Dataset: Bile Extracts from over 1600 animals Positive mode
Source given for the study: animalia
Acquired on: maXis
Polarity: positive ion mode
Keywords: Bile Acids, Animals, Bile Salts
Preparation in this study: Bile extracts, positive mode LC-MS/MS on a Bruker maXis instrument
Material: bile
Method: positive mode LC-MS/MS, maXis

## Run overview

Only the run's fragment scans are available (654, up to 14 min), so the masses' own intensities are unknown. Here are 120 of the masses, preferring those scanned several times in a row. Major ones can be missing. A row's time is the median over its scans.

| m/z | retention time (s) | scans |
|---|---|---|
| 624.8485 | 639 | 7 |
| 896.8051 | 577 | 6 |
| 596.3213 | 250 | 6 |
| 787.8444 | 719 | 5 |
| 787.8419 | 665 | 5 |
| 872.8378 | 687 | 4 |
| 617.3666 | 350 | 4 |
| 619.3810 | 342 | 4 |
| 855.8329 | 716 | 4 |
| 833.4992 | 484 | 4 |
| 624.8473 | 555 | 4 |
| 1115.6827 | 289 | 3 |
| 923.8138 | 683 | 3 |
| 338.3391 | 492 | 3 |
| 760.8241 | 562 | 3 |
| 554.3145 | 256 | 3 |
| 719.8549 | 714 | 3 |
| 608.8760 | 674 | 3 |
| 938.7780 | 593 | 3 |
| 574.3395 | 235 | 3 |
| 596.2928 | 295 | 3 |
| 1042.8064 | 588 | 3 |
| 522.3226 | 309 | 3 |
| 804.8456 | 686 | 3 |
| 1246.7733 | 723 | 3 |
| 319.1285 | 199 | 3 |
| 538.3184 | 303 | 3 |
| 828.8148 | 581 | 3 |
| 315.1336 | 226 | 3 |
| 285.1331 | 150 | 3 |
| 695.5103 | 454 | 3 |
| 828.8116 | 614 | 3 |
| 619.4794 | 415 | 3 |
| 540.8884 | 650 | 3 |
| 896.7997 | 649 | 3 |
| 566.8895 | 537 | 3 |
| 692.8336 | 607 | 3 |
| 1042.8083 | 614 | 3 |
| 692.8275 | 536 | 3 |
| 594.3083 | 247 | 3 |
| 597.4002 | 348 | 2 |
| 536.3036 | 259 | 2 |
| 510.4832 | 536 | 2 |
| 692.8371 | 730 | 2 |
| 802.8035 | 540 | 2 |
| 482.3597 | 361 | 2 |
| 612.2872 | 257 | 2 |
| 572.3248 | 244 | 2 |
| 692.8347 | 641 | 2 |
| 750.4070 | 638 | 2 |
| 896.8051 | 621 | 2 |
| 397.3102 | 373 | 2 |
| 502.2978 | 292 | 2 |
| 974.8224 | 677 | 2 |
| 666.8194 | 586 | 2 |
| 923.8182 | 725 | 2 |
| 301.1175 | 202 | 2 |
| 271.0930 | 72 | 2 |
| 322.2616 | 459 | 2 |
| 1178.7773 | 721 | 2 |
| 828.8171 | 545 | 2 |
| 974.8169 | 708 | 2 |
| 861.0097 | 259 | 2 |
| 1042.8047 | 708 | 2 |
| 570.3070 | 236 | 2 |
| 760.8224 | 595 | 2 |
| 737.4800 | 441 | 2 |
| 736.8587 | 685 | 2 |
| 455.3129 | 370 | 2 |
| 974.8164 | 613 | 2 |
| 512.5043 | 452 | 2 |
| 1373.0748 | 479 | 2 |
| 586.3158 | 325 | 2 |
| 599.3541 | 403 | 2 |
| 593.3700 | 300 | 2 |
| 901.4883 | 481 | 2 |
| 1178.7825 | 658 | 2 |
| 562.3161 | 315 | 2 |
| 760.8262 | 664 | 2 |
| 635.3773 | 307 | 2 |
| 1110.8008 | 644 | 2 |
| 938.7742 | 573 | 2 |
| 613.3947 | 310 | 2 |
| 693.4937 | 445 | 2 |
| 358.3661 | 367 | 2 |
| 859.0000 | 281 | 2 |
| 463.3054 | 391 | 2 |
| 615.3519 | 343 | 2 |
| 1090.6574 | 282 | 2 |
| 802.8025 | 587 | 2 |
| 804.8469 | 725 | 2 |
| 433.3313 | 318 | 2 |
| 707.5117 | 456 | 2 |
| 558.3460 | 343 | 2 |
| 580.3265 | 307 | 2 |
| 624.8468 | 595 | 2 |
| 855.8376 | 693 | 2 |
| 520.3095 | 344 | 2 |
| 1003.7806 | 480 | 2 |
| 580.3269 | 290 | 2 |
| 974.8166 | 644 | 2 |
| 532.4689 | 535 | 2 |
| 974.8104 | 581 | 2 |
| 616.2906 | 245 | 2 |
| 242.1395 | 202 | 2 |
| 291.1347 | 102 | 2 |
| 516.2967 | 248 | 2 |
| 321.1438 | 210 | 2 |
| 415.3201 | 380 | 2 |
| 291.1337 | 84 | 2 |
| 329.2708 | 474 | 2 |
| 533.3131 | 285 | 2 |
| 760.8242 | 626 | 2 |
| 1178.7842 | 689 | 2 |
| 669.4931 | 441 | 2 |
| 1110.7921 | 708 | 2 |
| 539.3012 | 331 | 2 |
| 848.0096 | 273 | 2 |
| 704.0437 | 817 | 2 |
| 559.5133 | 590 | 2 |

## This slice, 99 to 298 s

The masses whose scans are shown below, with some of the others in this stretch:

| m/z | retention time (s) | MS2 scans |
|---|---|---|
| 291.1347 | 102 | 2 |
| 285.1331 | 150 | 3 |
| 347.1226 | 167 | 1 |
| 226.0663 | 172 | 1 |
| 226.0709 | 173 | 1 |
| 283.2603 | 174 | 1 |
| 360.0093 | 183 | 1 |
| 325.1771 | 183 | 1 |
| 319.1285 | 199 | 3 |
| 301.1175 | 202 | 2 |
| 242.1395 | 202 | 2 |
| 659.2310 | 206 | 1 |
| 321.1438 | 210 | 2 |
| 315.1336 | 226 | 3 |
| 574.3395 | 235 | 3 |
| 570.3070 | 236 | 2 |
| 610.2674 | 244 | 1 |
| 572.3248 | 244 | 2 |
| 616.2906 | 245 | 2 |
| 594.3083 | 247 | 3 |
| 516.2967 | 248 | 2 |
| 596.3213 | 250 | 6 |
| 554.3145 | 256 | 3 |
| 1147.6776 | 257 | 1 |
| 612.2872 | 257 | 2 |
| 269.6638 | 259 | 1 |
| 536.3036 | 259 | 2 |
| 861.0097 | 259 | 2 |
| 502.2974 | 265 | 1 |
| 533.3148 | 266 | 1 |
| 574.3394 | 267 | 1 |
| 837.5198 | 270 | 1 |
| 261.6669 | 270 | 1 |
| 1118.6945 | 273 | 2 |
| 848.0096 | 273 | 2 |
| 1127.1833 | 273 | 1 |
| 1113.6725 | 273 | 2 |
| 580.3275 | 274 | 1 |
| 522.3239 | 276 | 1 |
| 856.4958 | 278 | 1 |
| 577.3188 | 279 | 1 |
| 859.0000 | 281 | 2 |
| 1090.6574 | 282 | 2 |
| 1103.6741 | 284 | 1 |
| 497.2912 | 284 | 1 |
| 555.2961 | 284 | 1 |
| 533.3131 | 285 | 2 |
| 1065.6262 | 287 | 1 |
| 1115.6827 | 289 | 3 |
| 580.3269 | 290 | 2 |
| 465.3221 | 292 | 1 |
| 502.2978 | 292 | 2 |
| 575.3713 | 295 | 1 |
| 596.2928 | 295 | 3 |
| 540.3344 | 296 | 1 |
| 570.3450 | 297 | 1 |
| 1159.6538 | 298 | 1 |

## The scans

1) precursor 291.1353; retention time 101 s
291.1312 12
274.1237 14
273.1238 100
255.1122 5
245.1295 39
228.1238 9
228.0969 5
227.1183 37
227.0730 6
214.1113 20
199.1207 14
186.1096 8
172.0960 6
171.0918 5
Ion C15H19N2O4+, likely [M+H]+ of C15H18N2O4; structure open.
Fragment ions:
- 291.1312 C15H19N2O4+ (precursor)
- 273.1238 C15H17N2O3+ (H2O lost)
- 255.1122 C15H15N2O2+ (2 H2O lost)
- 245.1295 C14H17N2O2+ (CH2O2 lost)
- 227.1183 C14H15N2O+ (CH2O2 + H2O lost)
- 172.0960 C8H14NO3+
- 171.0918 C11H11N2+

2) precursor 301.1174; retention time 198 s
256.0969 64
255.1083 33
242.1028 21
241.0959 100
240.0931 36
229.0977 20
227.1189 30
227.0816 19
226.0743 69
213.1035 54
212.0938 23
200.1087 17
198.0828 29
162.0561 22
The ion is C16H17N2O4+.
Fragment ions:
- 256.0969 C15H14NO3+ (CH3NO lost)
- 241.0959 C14H13N2O2+ (C2H4O2 lost)
- 229.0977 C13H13N2O2+ (C3H4O2 lost)
- 227.1189 C14H15N2O+ (C2H2O3 lost)
- 227.0816 C13H11N2O2+ (C3H6O2 lost)
- 213.1035 C13H13N2O+ (C3H4O3 lost)
- 162.0561 C9H8NO2+

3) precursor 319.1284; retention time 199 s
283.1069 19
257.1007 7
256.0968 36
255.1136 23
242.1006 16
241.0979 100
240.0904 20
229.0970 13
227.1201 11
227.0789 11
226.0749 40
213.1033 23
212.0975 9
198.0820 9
Ion C16H19N2O5+, likely [M+H]+ of C16H18N2O5; structure open.
Fragment ions:
- 283.1069 C16H15N2O3+ (2 H2O lost)
- 256.0968 C15H14NO3+ (CH5NO2 lost)
- 255.1136 C15H15N2O2+ (CH2O2 + H2O lost)
- 241.0979 C14H13N2O2+ (C2H6O3 lost)
- 229.0970 C13H13N2O2+ (C3H6O3 lost)
- 213.1033 C13H13N2O+
Chance of each structure for C16H18N2O5 [M+H]+:
- C=CC1=C(C)C(O)(C=C2NC(=O)C(CCC(=O)O)=C2C)NC1=O (10%)
- C=CC1=C(C)C(=O)NC1(O)C=C1NC(=O)C(CCC(=O)O)=C1C (8%)
- C=CC1=C(C)C(=O)NC1=CC1(O)NC(=O)C(CCC(=O)O)=C1C (5%)
- other (77%)

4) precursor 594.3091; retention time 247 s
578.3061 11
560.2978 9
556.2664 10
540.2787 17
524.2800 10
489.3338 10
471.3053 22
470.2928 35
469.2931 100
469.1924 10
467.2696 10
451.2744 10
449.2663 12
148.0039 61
Ion formula probably C29H49NNaO8S+.
Fragment ions:
- 471.3053 C27H44NaO5+
- 469.1924 C23H33O8S+

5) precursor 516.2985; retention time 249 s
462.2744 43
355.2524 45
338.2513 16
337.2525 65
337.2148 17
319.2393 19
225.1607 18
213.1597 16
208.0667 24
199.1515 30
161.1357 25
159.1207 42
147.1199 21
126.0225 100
Tentatively taurohyocholic acid, CC(CCC(=O)NCCS(=O)(=O)O)C1CCC2C3C(O)C(O)C4CC(O)CCC4(C)C3CCC12C (C26H45NO7S, [M+H]+).
Fragment ions:
- 337.2148 C23H29O2+
- 319.2393 C24H31+
- 199.1515 C12H23S+
- 161.1357 C9H21S+
- 159.1207 C9H19S+
- 147.1199 C8H19S+
- 126.0225 C2H8NO3S+
Chance of each structure for C26H45NO7S [M+H]+:
- taurohyocholic acid, CC(CCC(=O)NCCS(=O)(=O)O)C1CCC2C3C(O)C(O)C4CC(O)CCC4(C)C3CCC12C (69%)
- other (31%)

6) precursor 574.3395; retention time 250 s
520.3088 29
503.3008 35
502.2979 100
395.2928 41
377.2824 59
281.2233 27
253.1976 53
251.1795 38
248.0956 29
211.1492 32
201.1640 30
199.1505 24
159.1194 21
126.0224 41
Likely CC(CCC(O)C(C)C(=O)NCCS(=O)(=O)O)C1CCC2C3C(O)CC4CC(O)CCC4(C)C3CC(O)C12C or a close isomer (C29H51NO8S, [M+H]+). Class: Steroids and steroid derivatives.
Fragment ions:
- 520.3088 C29H46NO5S+ (3 H2O lost)
- 502.2979 C29H44NO4S+
- 395.2928 C27H39O2+
- 377.2824 C27H37O+
- 281.2233 C21H29+
- 253.1976 C16H29S+
- 251.1795 C19H23+
- 248.0956 C10H18NO4S+
- 201.1640 C15H21+
- 199.1505 C12H23S+
- 159.1194 C9H19S+
- 126.0224 C2H8NO3S+

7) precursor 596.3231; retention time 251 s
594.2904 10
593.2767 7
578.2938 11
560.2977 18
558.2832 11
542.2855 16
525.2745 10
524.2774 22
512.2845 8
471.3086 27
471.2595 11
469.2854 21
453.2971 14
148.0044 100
Ion formula probably C29H51NNaO8S+.
Fragment ions:
- 471.2595 C28H39O4S+
- 148.0044 C2H7NNaO3S+

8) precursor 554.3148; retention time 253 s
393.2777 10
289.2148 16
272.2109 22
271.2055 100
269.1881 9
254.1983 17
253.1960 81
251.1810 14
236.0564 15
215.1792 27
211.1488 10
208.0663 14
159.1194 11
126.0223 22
The ion is C29H48NO7S+. Class: Steroids and steroid derivatives. A better scan would help confirm this.
Fragment ions:
- 289.2148 C19H29O2+
- 271.2055 C19H27O+
- 269.1881 C19H25O+
- 215.1792 C16H23+
- 211.1488 C16H19+
- 159.1194 C9H19S+
- 126.0223 C2H8NO3S+

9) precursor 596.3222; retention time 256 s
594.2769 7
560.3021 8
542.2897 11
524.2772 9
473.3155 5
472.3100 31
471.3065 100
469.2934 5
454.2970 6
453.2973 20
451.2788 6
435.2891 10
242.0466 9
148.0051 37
Tentatively CC(CCC(O)C(C)C(=O)NCCS(=O)(=O)O)C1CCC2C3C(O)CC4CC(O)CCC4(C)C3CC(O)C12C or a related isomer (C29H51NO8S, [M+Na]+). Class: Steroids and steroid derivatives.

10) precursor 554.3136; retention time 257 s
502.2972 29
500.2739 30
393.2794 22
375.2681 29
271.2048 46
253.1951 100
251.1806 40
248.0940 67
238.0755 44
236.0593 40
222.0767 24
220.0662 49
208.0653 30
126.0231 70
The ion is C29H48NO7S+. Class: Steroids and steroid derivatives.
Fragment ions:
- 271.2048 C19H27O+
- 253.1951 C19H25+
- 248.0940 C10H18NO4S+
- 238.0755 C8H16NO5S+
- 236.0593 C8H14NO5S+
- 222.0767 C11H12NO4+
- 208.0653 C7H14NO4S+
- 126.0231 C2H8NO3S+

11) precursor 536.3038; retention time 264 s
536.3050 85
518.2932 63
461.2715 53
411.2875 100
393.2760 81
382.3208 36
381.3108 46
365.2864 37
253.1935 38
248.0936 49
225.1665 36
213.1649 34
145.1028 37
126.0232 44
Precursor loses H2O to 518.2932, C2H5NO2 to 461.2715. Tentative formulas, best first: C29H46NO6S+, score 0.68. If C29H46NO6S+: assigned product ions: 518.2932 C29H44NO5S+, 461.2715 C27H41O4S+, 411.2875 C27H39O3+, 393.2760 C27H37O2+, 381.3108 C27H41O+, 253.1935 C19H25+, 225.1665 C14H25S+, 145.1028 C8H17S+, 126.0232 C2H8NO3S+. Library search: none. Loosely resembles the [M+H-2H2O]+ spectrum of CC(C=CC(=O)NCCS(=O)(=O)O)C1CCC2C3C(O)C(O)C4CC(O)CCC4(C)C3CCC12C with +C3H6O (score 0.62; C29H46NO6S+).

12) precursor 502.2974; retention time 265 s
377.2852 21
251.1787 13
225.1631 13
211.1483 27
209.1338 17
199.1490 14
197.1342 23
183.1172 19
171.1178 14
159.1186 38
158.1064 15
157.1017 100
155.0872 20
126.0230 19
By mass alone: 157.1017 C12H13+. Tentative formulas, best first: C29H44NO4S+, score 0.47. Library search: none.

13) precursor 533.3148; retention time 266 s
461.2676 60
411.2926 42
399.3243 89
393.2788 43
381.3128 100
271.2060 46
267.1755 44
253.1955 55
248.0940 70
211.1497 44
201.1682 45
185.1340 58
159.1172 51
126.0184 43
Ion formula probably C27H49O8S+. Class: Steroids and steroid derivatives.
Fragment ions:
- 461.2676 C27H41O4S+
- 393.2788 C24H41O2S+
- 253.1955 C19H25+
- 201.1682 C12H25S+
- 185.1340 C11H21S+
- 159.1172 C12H15+

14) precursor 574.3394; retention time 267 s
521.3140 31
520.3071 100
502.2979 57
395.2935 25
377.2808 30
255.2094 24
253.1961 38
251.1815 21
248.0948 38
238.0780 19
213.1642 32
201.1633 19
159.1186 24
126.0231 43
C29H51NO8S, [M+H]+: CC(CCC(O)C(C)C(=O)NCCS(=O)(=O)O)C1CCC2C3C(O)CC4CC(O)CCC4(C)C3CC(O)C12C or an isomer (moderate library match).
Fragment ions:
- 521.3140 C26H49O8S+ (C3H3N lost)
- 520.3071 C29H46NO5S+ (3 H2O lost)
- 502.2979 C29H44NO4S+
- 377.2808 C27H37O+
- 255.2094 C19H27+
- 248.0948 C10H18NO4S+
- 213.1642 C16H21+
- 201.1633 C15H21+
- 159.1186 C9H19S+
- 126.0231 C2H8NO3S+

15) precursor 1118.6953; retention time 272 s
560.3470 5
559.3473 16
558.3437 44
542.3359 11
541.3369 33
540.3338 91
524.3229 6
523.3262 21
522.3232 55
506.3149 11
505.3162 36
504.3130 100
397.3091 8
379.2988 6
The ion is C52H104N5O16S2+. Another ion of the same compound would help confirm this. Much of the strong signal is not assigned to this ion.

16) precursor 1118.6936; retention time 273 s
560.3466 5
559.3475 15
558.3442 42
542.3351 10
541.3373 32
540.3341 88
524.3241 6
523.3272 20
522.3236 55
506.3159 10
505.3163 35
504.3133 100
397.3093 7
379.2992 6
The ion is C52H104N5O16S2+. Another ion of the same compound would help confirm this. Much of the strong signal is not assigned to this ion.

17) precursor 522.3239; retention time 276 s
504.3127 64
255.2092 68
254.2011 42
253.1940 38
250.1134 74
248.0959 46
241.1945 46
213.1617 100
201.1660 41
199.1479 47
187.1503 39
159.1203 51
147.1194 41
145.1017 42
Ion C29H48NO5S+, likely [M+H-2H2O]+ of C29H51NO7S; structure open.
Fragment ions:
- 504.3127 C29H46NO4S+ (H2O lost)
- 255.2092 C19H27+
- 253.1940 C19H25+
- 248.0959 C10H18NO4S+
- 241.1945 C18H25+
- 213.1617 C16H21+
- 201.1660 C12H25S+
- 199.1479 C15H19+
- 187.1503 C11H23S+
- 159.1203 C9H19S+
- 147.1194 C8H19S+
- 145.1017 C11H13+
Chance of each structure for C29H51NO7S [M+H-2H2O]+:
- CC(CCCC(C)C1C(O)CC2C3C(O)CC4CC(O)CCC4(C)C3CCC21C)C(=O)NCCS(=O)(=O)O (in silico) (17%)
- CC(CCCC(C)C1CCC2C3C(O)CC4CC(O)CCC4(C)C3CC(O)C12C)C(=O)NCCS(=O)(=O)O (4%)
- CC(CCCC(C)C1CCC2C3C(O)CC4CC(O)CC(O)C4(C)C3CCC12C)C(=O)NCCS(=O)(=O)O (3%)
- other (76%)

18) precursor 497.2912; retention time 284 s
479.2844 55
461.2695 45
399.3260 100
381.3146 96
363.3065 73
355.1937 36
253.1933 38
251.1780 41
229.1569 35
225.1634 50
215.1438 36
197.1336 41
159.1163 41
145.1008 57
The ion is C27H45O6S+. Class: Steroids and steroid derivatives.
Fragment ions:
- 479.2844 C27H43O5S+ (H2O lost)
- 461.2695 C27H41O4S+ (2 H2O lost)
- 399.3260 C27H43O2+ (H2O4S lost)
- 381.3146 C24H45OS+
- 355.1937 C19H31O4S+
- 253.1933 C19H25+
- 251.1780 C19H23+
- 229.1569 C16H21O+
- 225.1634 C17H21+
- 215.1438 C15H19O+
- 197.1336 C15H17+
- 159.1163 C12H15+
- 145.1008 C11H13+

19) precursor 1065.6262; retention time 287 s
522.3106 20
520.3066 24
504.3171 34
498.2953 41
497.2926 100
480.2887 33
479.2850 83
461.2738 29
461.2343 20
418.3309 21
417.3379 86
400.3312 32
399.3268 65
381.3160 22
The ion is C54H97O16S2+. Another ion of the same compound would help confirm this.

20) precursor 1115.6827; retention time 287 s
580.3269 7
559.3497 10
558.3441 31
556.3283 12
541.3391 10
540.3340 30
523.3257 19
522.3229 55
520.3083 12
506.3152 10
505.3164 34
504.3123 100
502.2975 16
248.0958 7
The ion is C58H103N2O14S2+.

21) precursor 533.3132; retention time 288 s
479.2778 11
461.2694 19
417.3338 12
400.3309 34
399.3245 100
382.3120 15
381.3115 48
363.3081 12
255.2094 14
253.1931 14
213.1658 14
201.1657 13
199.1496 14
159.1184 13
The ion is C27H49O8S+. Much of the strong signal is not assigned to this ion.

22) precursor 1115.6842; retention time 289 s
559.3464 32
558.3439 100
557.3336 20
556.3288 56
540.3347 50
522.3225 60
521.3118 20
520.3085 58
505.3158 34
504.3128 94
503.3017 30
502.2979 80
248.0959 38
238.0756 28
Ion formula probably C58H103N2O14S2+. Much of the strong signal is not assigned to this ion.

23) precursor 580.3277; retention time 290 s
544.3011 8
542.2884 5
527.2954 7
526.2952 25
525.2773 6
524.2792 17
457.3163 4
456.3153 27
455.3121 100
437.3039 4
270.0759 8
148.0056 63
Ion C29H51NNaO7S+, likely [M+Na]+ of C29H51NO7S; structure open. Class: Steroids and steroid derivatives.
Fragment ions:
- 527.2954 C26H48NaO7S+ (C3H3N lost)
- 148.0056 C4H6NO3S+
Chance of each structure for C29H51NO7S [M+Na]+:
- CC(CCCC(C)C1CCC2C3C(O)CC4CC(O)CCC4(C)C3CC(O)C12C)C(=O)NCCS(=O)(=O)O (6%)
- CC(CCCC(C)C1C(O)CC2C3C(O)CC4CC(O)CCC4(C)C3CCC21C)C(=O)NCCS(=O)(=O)O (in silico) (4%)
- CC(CCC(O)C(C)C1CCC2C3CCC4CC(O)CCC4(C)C3CC(O)C12C)C(=O)NCCS(=O)(=O)O (in silico) (3%)
- other (87%)

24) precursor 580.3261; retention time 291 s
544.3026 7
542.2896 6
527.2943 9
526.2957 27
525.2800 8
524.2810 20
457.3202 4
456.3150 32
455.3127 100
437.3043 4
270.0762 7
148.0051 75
Ion C29H51NNaO7S+, likely [M+Na]+ of C29H51NO7S; structure open. Class: Steroids and steroid derivatives.
Fragment ions:
- 525.2800 C26H46NaO7S+ (C3H5N lost)
Chance of each structure for C29H51NO7S [M+Na]+:
- CC(CCCC(C)C1CCC2C3C(O)CC4CC(O)CCC4(C)C3CC(O)C12C)C(=O)NCCS(=O)(=O)O (6%)
- CC(CCCC(C)C1C(O)CC2C3C(O)CC4CC(O)CCC4(C)C3CCC21C)C(=O)NCCS(=O)(=O)O (in silico) (4%)
- CC(CCC(O)C(C)C1CCC2C3CCC4CC(O)CCC4(C)C3CC(O)C12C)C(=O)NCCS(=O)(=O)O (in silico) (3%)
- other (87%)

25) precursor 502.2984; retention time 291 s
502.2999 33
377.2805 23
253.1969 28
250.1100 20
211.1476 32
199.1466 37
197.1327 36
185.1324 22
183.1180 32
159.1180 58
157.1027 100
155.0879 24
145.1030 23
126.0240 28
Ion formula probably C29H44NO4S+. Possibly formed in the source.
Fragment ions:
- 502.2999 C29H44NO4S+ (precursor)
- 377.2805 C27H37O+
- 250.1100 C10H20NO4S+
- 211.1476 C16H19+
- 199.1466 C15H19+
- 197.1327 C15H17+
- 185.1324 C14H17+
- 183.1180 C14H15+
- 159.1180 C12H15+
- 155.0879 C9H15S+
- 145.1030 C8H17S+

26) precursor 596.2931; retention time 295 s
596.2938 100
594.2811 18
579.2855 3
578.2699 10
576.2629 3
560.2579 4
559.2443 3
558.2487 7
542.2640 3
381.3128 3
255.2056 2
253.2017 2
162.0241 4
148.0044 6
Precursor loses 3 H2O to 542.2640. No formula scored well. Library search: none.

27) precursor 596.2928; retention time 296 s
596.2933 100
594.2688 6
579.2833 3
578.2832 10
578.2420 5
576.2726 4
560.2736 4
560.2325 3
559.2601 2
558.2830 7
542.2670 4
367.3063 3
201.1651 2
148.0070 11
Precursor loses H2O to 578.2832, 2 H2O to 560.2736. No formula scored well. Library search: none.

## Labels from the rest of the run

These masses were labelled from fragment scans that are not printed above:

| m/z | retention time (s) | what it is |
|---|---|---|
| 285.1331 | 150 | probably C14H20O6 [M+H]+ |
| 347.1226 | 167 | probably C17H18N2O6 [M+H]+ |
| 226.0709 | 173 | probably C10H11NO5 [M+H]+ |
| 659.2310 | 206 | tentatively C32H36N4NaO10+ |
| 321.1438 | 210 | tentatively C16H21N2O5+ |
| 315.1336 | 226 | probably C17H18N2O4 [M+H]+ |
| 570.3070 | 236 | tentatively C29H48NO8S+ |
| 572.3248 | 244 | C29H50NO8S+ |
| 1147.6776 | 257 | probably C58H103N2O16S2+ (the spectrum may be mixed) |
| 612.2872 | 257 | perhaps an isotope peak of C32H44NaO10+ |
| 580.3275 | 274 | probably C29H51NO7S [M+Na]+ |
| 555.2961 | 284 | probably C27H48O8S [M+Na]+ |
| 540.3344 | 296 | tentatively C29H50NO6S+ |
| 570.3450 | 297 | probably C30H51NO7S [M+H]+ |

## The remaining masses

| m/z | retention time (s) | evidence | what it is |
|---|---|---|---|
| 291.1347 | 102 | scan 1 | probably C15H18N2O4 [M+H]+ |
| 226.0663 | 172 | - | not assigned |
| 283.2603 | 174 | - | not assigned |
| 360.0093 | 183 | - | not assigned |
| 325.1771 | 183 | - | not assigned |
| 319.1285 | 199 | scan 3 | probably C16H18N2O5 [M+H]+ |
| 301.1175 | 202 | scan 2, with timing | probably [M+H-H2O]+ of the molecule that gives 319.1285 (C16H18N2O5) |
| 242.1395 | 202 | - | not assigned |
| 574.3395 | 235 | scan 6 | likely CC(CCC(O)C(C)C(=O)NCCS(=O)(=O)O)C1CCC2C3C(O)CC4CC(O)CCC4(C)C3CC(O)C12C or an isomer, C29H51NO8S [M+H]+ |
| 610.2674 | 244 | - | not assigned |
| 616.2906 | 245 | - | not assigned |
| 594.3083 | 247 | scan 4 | tentatively C29H49NNaO8S+ |
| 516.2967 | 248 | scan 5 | tentatively taurohyocholic acid, C26H45NO7S [M+H]+ |
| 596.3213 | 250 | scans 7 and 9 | tentatively CC(CCC(O)C(C)C(=O)NCCS(=O)(=O)O)C1CCC2C3C(O)CC4CC(O)CCC4(C)C3CC(O)C12C or an isomer, C29H51NO8S [M+Na]+ |
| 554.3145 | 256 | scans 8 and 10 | probably C29H48NO7S+ |
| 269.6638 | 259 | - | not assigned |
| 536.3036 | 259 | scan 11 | not assigned |
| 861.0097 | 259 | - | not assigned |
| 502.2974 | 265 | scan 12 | not assigned |
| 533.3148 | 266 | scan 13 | tentatively C27H49O8S+ |
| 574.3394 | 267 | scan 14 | tentatively CC(CCC(O)C(C)C(=O)NCCS(=O)(=O)O)C1CCC2C3C(O)CC4CC(O)CCC4(C)C3CC(O)C12C or an isomer, C29H51NO8S [M+H]+ |
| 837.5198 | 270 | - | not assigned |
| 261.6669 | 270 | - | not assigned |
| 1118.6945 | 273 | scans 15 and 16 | probably C52H104N5O16S2+ (the spectrum may be mixed) |
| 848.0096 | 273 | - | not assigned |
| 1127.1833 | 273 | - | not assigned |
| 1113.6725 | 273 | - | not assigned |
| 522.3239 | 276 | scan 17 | probably C29H51NO7S [M+H-2H2O]+ |
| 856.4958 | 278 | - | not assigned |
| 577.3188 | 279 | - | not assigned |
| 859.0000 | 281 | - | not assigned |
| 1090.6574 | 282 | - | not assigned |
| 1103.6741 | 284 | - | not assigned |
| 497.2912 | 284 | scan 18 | C27H45O6S+ |
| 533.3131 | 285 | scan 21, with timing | probably [M+H]+ of the molecule that gives 555.2961 (C27H48O8S) |
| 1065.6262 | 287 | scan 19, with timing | probably [2M+H]+ of the molecule that gives 555.2961 (C27H48O8S) |
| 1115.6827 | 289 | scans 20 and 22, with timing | probably [2M+H]+ of the molecule that gives 580.3269 (C29H51NO7S) |
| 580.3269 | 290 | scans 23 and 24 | probably C29H51NO7S [M+Na]+ |
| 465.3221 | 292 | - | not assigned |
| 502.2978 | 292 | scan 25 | tentatively C29H44NO4S+ |
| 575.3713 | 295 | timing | probably [M+NH4]+ of the molecule that gives 580.3269 (C29H51NO7S) |
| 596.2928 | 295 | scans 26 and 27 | not assigned |
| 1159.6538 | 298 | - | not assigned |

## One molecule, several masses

- At 199 s, 2 masses probably come from one molecule, C16H18N2O5: 319.1285 [M+H]+ and 301.1175 [M+H-H2O]+.
- At 284 s, 3 masses probably come from one molecule, C27H48O8S: 555.2961 [M+Na]+, 533.3131 [M+H]+ and 1065.6262 [2M+H]+.
- At 290 s, 3 masses probably come from one molecule, C29H51NO7S: 580.3269 [M+Na]+, 575.3713 [M+NH4]+ and 1115.6827 [2M+H]+.